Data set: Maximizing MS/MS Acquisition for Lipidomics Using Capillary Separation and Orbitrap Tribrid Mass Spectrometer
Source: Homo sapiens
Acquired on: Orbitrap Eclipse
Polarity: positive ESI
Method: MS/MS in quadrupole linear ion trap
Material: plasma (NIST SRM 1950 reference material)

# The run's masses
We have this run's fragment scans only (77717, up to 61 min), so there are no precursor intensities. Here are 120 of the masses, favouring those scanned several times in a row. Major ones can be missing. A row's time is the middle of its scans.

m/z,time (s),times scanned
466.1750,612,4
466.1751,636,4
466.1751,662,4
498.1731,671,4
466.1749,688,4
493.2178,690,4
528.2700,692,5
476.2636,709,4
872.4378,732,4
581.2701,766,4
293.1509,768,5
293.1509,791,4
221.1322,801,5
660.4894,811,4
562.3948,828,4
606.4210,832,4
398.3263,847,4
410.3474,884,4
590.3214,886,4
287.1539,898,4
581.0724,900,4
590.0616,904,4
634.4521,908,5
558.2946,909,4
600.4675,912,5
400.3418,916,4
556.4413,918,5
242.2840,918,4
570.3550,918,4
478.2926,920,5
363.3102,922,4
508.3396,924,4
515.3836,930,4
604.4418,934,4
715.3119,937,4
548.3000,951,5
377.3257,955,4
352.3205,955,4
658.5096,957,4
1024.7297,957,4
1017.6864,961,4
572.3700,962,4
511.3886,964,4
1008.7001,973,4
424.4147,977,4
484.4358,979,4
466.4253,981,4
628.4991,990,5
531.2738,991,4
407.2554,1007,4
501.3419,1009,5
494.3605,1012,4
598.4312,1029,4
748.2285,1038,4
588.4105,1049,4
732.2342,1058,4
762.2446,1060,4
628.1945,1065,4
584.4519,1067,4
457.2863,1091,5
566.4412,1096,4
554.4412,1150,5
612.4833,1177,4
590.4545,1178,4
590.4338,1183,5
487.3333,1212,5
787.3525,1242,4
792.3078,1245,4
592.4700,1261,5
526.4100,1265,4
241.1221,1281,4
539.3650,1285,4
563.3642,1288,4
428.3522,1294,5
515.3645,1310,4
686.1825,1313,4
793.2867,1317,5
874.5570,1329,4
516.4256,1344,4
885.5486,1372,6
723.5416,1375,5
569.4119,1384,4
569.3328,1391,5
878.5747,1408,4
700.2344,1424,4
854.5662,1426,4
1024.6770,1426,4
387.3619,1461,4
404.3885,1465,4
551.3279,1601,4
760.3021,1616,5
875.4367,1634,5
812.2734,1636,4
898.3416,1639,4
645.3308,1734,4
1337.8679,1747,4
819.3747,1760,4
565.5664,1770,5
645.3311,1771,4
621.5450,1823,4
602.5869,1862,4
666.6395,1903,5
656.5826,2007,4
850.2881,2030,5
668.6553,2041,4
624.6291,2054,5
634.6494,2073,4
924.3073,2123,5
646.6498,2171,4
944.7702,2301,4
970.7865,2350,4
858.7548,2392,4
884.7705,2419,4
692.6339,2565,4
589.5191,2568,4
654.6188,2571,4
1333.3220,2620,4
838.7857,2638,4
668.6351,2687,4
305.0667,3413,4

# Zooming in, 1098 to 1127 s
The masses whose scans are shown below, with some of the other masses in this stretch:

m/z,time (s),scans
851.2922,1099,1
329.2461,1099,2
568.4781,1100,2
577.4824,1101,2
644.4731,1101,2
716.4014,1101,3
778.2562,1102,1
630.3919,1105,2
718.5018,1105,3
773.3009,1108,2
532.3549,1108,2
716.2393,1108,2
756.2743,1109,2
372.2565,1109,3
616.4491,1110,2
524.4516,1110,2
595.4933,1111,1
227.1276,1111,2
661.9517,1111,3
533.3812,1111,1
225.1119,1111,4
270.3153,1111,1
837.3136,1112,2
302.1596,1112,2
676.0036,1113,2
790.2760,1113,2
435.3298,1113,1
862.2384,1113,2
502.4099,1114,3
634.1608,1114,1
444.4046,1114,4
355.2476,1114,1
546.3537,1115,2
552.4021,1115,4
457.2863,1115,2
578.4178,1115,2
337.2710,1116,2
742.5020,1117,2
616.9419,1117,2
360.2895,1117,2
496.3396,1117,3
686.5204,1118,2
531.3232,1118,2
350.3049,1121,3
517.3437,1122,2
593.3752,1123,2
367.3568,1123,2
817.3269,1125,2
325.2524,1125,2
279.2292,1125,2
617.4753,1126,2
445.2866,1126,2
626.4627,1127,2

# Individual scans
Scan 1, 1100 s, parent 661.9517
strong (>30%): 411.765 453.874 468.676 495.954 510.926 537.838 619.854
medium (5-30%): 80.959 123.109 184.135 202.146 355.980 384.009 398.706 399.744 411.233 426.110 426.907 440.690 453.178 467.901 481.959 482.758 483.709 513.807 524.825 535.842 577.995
Likely inorganic or metal-containing ion.

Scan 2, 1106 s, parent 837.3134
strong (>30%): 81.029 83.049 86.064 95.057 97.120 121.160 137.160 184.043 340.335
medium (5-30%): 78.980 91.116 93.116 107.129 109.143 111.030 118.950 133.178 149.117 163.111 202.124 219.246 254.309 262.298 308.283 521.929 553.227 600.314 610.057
No annotation.

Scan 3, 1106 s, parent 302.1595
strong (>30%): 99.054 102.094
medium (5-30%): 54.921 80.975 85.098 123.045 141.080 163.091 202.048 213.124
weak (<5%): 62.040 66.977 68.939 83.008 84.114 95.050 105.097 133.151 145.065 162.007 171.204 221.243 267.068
Tentative composition C14H24NO6+. A better scan would help confirm this.

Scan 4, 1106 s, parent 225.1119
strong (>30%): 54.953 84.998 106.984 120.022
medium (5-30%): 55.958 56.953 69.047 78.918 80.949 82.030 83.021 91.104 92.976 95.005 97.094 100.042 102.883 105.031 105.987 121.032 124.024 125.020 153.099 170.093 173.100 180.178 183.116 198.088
Composition C12H17O4+; not identified further. A better scan would help confirm this. Much of the strong signal is not assigned to this ion.

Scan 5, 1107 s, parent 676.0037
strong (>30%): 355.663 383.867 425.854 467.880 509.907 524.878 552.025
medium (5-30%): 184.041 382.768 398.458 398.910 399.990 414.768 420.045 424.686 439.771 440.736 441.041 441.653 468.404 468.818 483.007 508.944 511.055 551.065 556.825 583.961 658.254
Likely inorganic or metal-containing ion.

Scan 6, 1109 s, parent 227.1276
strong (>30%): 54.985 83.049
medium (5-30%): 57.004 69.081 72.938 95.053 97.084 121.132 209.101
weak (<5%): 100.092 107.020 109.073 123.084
Composition C12H19O4+; not identified further. A better scan would help confirm this. Much of the strong signal is not assigned to this ion.

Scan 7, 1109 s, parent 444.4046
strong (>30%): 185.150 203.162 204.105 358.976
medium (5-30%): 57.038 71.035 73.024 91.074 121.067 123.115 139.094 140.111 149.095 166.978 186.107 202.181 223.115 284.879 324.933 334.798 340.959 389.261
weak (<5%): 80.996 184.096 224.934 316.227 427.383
Tentative composition C26H54NO4+. Much of the strong signal is not assigned to this ion.

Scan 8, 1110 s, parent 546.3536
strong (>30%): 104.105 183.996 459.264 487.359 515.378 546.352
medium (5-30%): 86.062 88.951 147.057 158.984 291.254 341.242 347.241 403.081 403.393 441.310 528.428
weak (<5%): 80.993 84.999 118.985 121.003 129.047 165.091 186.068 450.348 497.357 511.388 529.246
Tentative composition C26H54NNaO7P+.

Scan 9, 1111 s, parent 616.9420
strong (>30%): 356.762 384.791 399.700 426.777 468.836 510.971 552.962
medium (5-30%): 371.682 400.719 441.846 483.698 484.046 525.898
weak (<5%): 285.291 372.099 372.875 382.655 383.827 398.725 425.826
Likely inorganic or metal-containing ion.

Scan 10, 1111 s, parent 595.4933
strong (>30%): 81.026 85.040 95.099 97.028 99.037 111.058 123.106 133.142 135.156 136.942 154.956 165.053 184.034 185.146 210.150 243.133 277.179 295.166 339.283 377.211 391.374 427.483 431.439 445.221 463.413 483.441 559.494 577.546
Tentative composition C36H67O6+.

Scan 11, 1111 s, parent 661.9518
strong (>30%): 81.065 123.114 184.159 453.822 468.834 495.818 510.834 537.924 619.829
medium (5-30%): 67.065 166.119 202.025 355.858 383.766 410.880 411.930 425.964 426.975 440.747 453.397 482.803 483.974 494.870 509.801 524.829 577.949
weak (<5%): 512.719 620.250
Likely inorganic or metal-containing ion.

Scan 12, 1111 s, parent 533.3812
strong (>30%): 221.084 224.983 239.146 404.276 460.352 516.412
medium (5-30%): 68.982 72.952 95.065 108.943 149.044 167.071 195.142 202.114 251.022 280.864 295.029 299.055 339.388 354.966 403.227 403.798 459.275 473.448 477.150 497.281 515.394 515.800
Unassigned.

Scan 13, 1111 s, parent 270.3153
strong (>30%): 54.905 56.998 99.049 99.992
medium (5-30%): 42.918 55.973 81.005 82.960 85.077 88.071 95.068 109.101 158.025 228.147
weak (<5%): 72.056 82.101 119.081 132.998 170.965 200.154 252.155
Tentative composition C18H40N+. Much of the strong signal is not assigned to this ion.

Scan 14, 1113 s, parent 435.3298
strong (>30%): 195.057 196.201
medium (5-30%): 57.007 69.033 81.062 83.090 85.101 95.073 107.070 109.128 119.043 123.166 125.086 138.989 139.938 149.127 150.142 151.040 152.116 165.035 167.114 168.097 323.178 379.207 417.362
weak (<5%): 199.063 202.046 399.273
Unknown.

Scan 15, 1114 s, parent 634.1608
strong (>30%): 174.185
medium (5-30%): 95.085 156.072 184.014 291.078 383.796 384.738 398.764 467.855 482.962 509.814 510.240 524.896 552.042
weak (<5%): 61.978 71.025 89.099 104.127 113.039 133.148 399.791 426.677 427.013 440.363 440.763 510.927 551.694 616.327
Unknown.

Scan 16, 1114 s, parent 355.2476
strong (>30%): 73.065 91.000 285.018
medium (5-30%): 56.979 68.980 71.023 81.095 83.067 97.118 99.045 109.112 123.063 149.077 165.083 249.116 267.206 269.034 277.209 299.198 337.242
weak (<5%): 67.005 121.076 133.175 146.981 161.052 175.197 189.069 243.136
Tentative composition C20H35O5+. Much of the strong signal is not assigned to this ion.

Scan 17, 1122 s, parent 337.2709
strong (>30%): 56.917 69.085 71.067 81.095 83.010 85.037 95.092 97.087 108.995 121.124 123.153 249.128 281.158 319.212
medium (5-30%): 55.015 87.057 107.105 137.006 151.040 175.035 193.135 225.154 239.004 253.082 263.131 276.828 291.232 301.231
No confident match or formula.

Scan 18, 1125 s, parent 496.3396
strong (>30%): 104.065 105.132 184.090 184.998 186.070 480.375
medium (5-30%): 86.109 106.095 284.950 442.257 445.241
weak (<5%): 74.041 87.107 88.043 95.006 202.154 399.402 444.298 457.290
Tentative composition C24H51NO7P+. A better scan would help confirm this. Much of the strong signal is not assigned to this ion.

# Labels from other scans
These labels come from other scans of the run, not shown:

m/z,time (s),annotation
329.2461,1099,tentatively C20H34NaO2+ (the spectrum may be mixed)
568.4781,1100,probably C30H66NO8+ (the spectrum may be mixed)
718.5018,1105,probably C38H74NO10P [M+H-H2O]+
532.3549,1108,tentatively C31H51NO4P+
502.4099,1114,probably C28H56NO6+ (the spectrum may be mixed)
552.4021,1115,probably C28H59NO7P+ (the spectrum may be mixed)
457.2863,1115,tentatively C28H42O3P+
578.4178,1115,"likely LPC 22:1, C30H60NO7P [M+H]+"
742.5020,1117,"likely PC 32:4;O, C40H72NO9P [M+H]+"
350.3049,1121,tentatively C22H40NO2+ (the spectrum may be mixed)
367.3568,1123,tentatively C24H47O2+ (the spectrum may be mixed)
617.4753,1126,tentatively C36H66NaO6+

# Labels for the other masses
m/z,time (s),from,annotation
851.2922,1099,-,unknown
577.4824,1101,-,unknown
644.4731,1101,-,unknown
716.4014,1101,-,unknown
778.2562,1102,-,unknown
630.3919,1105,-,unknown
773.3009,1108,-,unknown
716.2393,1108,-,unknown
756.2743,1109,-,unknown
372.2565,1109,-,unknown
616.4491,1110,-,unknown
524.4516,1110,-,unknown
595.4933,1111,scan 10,tentatively C36H67O6+
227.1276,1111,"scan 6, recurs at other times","probably C12H19O4+ (the spectrum may be mixed) (perhaps background, or a peak's tail)"
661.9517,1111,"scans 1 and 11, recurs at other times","probably an inorganic or metal-containing ion (perhaps background, or a peak's tail)"
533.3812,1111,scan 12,unknown
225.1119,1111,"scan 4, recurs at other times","probably C12H17O4+ (the spectrum may be mixed) (perhaps background, or a peak's tail)"
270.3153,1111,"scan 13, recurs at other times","tentatively C18H40N+ (the spectrum may be mixed) (perhaps background, or a peak's tail)"
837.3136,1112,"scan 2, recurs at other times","unknown (perhaps background, or a peak's tail)"
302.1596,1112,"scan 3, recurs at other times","tentatively C14H24NO6+ (perhaps background, or a peak's tail)"
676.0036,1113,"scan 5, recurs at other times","probably an inorganic or metal-containing ion (perhaps background, or a peak's tail)"
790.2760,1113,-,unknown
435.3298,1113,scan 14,unknown
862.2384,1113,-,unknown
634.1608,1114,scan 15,unknown
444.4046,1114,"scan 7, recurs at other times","tentatively C26H54NO4+ (the spectrum may be mixed) (perhaps background, or a peak's tail)"
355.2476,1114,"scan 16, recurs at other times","tentatively C20H35O5+ (the spectrum may be mixed) (perhaps background, or a peak's tail)"
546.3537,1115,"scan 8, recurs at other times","tentatively C26H54NNaO7P+ (perhaps background, or a peak's tail)"
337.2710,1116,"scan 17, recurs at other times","unknown (perhaps background, or a peak's tail)"
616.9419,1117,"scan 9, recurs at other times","probably an inorganic or metal-containing ion (perhaps background, or a peak's tail)"
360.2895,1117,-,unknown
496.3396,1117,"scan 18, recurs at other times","tentatively C24H51NO7P+ (the spectrum may be mixed) (perhaps background, or a peak's tail)"
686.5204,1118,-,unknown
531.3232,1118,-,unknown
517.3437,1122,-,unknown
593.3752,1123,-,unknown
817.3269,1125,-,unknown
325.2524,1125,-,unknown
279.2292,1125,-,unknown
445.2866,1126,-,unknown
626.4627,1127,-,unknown